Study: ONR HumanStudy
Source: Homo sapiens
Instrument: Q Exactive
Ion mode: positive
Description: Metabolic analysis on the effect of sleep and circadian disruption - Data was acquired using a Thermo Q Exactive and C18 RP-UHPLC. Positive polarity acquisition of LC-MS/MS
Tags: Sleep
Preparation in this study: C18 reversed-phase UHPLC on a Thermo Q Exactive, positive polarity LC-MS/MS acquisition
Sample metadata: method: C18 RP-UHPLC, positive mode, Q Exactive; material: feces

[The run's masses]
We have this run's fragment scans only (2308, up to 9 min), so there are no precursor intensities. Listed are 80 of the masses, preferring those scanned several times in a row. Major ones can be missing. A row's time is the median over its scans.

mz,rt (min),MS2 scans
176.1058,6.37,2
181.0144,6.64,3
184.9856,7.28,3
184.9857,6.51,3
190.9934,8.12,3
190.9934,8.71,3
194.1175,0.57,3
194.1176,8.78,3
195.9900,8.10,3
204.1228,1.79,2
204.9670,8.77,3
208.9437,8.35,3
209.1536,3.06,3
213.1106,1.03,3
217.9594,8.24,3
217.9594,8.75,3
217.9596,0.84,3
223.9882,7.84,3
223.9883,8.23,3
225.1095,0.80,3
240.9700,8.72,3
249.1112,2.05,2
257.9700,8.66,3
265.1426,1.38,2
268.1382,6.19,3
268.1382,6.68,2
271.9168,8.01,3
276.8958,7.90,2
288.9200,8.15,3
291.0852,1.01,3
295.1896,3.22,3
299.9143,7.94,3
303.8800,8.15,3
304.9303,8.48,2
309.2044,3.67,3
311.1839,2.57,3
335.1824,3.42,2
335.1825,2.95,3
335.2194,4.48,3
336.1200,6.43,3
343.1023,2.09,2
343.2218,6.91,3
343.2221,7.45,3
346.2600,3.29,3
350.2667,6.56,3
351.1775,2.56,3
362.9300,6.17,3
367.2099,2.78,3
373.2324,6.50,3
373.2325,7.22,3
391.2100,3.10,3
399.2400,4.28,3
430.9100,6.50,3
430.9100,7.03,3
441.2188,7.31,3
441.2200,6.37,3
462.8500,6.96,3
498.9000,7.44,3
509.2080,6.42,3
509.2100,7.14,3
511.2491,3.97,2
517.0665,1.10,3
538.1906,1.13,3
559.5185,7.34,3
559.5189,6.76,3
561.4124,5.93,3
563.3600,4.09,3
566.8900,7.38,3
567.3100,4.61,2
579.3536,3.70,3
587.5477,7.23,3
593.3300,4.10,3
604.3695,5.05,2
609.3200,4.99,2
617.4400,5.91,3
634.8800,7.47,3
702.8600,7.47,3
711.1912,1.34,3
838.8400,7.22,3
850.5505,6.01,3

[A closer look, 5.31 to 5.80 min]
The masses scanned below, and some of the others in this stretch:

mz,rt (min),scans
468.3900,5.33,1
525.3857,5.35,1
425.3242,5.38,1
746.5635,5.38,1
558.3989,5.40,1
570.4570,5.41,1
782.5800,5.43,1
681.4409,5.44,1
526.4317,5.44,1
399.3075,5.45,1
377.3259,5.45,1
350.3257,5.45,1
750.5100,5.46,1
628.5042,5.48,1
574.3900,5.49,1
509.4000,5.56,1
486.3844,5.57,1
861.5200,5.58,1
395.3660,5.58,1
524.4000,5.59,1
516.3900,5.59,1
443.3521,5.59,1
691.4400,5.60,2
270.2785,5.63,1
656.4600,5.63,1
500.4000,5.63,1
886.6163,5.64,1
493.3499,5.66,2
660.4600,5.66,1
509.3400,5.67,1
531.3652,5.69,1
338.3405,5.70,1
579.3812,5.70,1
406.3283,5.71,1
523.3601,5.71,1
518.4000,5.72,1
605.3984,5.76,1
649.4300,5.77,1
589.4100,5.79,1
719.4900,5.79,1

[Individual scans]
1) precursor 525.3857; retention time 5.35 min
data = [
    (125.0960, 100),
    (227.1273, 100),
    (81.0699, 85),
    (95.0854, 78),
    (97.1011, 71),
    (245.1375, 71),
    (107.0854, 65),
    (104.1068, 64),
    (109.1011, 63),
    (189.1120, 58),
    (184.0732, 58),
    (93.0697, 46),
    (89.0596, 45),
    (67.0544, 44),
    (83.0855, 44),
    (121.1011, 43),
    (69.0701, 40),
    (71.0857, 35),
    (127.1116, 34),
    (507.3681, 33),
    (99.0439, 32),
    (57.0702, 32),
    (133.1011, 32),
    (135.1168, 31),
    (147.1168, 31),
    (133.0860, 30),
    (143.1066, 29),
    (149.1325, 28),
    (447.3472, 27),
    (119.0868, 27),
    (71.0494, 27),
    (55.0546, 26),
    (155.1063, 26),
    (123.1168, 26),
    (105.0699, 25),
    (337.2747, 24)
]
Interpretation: By mass alone: 107.0854 C8H11+, 104.1068 C5H14NO+, 97.1011 C7H13+, 95.0854 C7H11+, 81.0699 C6H9+. Often a marker: 104.1068 (choline); isomers are possible.

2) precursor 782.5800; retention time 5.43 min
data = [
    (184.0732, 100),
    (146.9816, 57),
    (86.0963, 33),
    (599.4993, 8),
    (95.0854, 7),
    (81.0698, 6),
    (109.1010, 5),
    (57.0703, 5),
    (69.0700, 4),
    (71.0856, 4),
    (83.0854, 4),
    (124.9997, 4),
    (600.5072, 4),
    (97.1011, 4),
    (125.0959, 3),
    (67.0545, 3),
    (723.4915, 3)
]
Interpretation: By mass alone: 95.0854 C7H11+, 86.0963 C5H12N+, 81.0698 C6H9+.

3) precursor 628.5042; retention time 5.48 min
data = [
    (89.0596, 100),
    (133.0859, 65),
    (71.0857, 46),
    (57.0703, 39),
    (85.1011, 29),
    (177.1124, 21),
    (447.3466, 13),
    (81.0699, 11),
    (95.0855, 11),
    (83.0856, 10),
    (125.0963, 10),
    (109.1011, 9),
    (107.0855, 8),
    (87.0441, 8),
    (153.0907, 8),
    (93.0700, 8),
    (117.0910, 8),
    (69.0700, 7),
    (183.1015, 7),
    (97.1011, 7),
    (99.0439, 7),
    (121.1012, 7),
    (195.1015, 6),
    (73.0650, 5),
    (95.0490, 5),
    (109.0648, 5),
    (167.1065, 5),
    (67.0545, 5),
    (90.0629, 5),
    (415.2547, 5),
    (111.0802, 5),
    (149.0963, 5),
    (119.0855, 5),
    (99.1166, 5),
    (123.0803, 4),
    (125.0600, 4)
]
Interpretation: Likely formula C32H66O10 ([M+NH4]+, ion C32H70NO10+). Likely class: Organooxygen compounds.
Possible structures for C32H66O10 [M+NH4]+ (probability): CCCCCCCCCCCCCCOCCOCCOCCOCCOCCOCCOCCOCCOCCO: 0.50; other: 0.50

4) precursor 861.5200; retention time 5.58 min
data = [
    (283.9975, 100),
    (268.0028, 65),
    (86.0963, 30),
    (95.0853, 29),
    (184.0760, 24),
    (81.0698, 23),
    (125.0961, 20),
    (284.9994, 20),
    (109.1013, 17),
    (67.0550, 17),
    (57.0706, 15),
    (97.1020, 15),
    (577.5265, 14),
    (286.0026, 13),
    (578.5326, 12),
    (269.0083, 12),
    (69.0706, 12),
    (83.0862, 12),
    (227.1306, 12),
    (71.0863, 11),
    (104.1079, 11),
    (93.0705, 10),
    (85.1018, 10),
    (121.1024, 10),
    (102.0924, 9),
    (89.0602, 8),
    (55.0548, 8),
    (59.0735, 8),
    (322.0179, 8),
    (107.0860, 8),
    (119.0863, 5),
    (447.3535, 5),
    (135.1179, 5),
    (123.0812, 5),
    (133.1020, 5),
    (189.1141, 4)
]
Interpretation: By mass alone: 109.1013 C8H13+, 95.0853 C7H11+, 86.0963 C5H12N+, 81.0698 C6H9+, 67.0550 C5H7+.

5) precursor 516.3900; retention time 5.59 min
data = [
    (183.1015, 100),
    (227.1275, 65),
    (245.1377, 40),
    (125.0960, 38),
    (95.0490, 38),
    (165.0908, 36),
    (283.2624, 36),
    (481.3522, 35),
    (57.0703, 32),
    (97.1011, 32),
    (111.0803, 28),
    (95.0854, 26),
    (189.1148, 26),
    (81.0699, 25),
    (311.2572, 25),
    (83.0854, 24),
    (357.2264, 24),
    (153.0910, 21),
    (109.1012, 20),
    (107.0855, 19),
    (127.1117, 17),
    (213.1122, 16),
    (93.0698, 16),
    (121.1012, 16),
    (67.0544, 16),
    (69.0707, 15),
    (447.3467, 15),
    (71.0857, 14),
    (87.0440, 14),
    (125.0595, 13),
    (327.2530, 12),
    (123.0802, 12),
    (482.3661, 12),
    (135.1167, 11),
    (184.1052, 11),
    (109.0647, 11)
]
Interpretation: Ion formula C28H54NO7+; adduct and structure open. Likely class: Glycerolipids.

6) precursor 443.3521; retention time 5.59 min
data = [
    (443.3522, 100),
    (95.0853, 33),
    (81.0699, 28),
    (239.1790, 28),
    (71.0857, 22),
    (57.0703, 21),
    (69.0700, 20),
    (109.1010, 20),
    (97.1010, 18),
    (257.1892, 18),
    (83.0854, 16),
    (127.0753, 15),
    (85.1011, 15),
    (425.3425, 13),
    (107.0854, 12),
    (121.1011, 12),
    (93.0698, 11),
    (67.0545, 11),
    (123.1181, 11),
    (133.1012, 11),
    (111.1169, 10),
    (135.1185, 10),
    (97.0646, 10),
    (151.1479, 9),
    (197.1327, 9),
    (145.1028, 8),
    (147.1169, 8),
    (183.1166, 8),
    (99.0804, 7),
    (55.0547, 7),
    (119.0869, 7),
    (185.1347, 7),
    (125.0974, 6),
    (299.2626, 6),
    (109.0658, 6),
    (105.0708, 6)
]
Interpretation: Ion formula C29H47O3+; adduct and structure open.

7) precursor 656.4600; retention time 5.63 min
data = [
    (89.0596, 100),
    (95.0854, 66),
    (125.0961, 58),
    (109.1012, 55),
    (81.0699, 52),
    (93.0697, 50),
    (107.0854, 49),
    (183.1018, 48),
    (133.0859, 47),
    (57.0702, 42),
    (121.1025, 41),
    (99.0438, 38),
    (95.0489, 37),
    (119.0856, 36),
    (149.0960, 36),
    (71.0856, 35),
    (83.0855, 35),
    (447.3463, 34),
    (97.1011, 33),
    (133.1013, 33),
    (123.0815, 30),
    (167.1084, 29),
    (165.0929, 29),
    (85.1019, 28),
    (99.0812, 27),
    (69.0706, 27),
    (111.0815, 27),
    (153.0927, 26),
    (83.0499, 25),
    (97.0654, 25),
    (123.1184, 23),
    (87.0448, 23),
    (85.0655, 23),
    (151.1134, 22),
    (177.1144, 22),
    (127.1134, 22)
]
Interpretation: By mass alone: 109.1012 C8H13+, 95.0854 C7H11+, 93.0697 C7H9+, 89.0596 C4H9O2+, 81.0699 C6H9+. Often a marker: 89.0596 (polyethylene glycol unit); isomers are possible.

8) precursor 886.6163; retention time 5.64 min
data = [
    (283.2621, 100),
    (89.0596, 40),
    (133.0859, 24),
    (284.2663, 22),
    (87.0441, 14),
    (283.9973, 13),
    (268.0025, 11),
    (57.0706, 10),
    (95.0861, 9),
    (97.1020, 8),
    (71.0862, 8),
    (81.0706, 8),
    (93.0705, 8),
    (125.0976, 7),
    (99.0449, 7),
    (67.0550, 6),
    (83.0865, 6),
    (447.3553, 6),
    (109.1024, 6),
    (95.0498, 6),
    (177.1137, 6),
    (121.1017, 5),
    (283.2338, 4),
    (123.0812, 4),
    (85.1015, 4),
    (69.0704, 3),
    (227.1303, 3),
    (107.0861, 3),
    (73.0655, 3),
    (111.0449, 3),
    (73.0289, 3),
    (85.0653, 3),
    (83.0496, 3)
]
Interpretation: By mass alone: 97.1020 C7H13+, 95.0861 C7H11+, 89.0596 C4H9O2+, 87.0441 C4H7O2+, 57.0706 C4H9+. Often a marker: 89.0596 (polyethylene glycol unit); isomers are possible.

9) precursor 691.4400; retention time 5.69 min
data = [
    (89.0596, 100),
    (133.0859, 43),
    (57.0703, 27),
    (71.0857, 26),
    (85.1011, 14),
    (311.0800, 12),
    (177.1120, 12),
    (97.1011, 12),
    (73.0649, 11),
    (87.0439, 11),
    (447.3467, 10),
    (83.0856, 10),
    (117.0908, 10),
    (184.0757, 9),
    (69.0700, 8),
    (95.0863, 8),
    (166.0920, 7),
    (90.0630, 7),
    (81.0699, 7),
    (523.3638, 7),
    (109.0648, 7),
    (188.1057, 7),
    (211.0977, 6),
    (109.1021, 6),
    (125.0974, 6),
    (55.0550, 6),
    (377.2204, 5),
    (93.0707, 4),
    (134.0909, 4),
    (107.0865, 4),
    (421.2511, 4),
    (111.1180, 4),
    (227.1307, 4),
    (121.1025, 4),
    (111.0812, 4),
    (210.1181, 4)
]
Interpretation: Best ion formula, uncertain: C37H64NaO10+.

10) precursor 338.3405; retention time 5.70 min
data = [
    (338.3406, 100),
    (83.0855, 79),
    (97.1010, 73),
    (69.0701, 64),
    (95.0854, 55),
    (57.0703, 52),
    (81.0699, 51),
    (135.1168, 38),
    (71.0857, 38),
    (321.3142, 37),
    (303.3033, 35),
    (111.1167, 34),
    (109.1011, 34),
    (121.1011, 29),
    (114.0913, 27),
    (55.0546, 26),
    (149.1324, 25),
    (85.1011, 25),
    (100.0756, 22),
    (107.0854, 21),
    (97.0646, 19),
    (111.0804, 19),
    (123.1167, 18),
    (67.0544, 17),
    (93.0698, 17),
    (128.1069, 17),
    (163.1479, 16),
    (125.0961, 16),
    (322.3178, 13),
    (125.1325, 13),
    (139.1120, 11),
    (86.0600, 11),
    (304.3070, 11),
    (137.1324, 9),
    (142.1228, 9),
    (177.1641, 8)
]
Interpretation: Ion formula C22H44NO+; adduct and structure open. Likely class: Fatty Acyls.

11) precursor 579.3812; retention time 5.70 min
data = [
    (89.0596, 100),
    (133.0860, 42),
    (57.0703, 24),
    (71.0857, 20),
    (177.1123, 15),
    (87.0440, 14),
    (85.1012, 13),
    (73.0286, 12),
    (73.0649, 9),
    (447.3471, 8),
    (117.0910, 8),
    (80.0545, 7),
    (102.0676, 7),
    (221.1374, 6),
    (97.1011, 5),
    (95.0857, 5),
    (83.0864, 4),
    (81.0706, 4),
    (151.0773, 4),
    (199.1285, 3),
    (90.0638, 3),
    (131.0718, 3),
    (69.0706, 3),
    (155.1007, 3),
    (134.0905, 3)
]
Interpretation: By mass alone: 89.0596 C4H9O2+, 87.0440 C4H7O2+, 85.1012 C6H13+, 71.0857 C5H11+, 57.0703 C4H9+. Often a marker: 89.0596 (polyethylene glycol unit); isomers are possible.

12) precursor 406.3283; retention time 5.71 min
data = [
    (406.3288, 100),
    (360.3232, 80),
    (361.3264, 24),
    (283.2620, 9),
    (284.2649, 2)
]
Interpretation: Neutral losses: CH2O2 to 360.3232. Best ion formula, uncertain: C25H44NO3+. A better scan would help confirm this.
Possible structures for C25H43NO3 [M+H]+ (probability): 2-amino-3-(4-hexadecoxyphenyl)propanoic acid, CCCCCCCCCCCCCCCCOc1ccc(CC(N)C(=O)O)cc1: 0.09; 2-(hexadecylamino)-3-(4-hydroxyphenyl)propanoic acid, CCCCCCCCCCCCCCCCNC(Cc1ccc(O)cc1)C(=O)O: 0.04; other: 0.87

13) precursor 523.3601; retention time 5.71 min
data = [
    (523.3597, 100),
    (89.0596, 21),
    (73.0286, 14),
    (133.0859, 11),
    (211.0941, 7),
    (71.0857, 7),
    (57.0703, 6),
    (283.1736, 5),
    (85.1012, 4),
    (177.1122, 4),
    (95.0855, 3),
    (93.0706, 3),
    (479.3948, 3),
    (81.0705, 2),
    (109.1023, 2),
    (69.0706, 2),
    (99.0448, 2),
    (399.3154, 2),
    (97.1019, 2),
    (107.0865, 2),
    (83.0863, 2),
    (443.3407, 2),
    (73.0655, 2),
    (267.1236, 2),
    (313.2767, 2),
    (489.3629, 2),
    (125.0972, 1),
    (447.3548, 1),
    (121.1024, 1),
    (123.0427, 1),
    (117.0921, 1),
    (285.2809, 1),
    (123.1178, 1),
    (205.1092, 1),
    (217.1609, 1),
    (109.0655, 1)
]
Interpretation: Best ion formula, uncertain: C28H52NaO7+.

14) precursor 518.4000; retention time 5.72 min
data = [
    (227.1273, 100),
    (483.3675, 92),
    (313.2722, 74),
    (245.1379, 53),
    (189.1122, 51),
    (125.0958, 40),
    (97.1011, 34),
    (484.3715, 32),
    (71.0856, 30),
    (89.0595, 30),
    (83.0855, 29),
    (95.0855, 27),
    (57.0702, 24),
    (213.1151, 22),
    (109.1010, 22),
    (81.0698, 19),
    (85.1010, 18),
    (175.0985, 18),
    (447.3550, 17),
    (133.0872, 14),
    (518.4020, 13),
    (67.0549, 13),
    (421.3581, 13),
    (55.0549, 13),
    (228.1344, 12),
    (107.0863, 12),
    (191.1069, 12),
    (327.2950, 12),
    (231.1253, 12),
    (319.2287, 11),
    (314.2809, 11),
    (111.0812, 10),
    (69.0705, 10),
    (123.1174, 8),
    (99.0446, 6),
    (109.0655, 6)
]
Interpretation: By mass alone: 97.1011 C7H13+, 95.0855 C7H11+, 89.0595 C4H9O2+, 83.0855 C6H11+, 71.0856 C5H11+. Often a marker: 89.0595 (polyethylene glycol unit); isomers are possible.

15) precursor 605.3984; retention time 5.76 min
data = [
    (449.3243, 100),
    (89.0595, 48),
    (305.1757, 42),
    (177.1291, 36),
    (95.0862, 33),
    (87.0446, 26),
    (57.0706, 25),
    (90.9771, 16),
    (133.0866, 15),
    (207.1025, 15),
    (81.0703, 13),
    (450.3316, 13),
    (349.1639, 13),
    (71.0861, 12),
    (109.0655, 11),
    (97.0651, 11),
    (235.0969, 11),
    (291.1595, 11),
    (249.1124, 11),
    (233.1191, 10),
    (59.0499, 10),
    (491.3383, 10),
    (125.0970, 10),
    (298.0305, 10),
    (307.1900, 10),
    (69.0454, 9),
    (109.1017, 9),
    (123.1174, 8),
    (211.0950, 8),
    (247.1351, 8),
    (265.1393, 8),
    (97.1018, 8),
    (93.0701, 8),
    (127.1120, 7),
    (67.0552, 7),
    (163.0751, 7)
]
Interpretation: By mass alone: 133.0866 C6H13O3+, 95.0862 C7H11+, 89.0595 C4H9O2+, 87.0446 C4H7O2+, 57.0706 C4H9+. Often a marker: 89.0595 (polyethylene glycol unit); isomers are possible.

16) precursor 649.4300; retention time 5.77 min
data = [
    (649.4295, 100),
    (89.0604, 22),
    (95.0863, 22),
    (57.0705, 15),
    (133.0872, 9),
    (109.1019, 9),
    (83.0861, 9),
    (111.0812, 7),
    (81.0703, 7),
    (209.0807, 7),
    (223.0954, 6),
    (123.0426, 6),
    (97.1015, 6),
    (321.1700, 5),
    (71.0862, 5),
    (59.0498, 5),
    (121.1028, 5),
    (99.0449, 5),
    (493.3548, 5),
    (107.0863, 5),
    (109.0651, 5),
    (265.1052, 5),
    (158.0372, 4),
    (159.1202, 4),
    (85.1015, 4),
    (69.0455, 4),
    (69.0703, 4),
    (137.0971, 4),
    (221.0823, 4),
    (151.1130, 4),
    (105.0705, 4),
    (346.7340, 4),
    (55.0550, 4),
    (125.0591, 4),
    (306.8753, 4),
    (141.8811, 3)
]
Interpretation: Best ion formula, uncertain: C37H61O9+.

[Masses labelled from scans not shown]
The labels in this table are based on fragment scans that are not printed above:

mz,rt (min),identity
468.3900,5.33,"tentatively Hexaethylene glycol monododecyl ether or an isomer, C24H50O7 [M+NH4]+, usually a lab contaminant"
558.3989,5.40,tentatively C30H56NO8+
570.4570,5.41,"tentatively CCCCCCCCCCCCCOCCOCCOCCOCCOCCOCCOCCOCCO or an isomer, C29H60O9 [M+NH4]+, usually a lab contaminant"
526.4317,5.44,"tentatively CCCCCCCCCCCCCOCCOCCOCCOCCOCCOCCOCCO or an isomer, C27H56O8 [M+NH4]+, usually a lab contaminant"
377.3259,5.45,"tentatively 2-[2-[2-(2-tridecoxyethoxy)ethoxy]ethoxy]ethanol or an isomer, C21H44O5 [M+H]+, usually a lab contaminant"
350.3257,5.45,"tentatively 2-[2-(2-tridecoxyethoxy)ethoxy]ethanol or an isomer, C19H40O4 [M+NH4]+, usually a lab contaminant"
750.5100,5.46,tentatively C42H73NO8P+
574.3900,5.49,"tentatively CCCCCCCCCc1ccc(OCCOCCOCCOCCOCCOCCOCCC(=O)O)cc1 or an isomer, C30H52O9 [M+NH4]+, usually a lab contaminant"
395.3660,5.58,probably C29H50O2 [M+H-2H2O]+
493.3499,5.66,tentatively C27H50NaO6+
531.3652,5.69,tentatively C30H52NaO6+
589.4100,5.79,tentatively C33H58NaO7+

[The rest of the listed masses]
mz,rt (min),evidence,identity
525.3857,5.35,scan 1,unknown
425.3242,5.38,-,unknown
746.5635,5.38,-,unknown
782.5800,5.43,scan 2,unknown
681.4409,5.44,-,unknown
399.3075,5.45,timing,"probably [M+Na]+ of the molecule that gives 377.3259 (C21H44O5), usually a lab contaminant"
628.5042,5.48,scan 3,probably C32H66O10 [M+NH4]+
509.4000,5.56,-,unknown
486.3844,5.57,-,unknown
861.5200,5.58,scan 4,unknown
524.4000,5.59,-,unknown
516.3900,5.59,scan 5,C28H54NO7+
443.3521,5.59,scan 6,C29H47O3+
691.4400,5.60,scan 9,tentatively C37H64NaO10+
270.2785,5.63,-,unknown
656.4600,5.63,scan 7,unknown
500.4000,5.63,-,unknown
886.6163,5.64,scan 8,unknown
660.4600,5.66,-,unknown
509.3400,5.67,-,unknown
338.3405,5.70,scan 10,C22H44NO+
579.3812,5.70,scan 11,unknown
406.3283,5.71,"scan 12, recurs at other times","tentatively C25H44NO3+ (perhaps background, or a peak's tail)"
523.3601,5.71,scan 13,tentatively C28H52NaO7+
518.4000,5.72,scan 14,unknown
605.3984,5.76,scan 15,unknown
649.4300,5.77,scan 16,tentatively C37H61O9+
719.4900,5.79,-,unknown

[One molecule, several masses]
- At 5.45 min, 2 masses probably come from one molecule, tentatively 2-[2-[2-(2-tridecoxyethoxy)ethoxy]ethoxy]ethanol or an isomer (C21H44O5), usually a lab contaminant: 377.3259 [M+H]+ and 399.3075 [M+Na]+.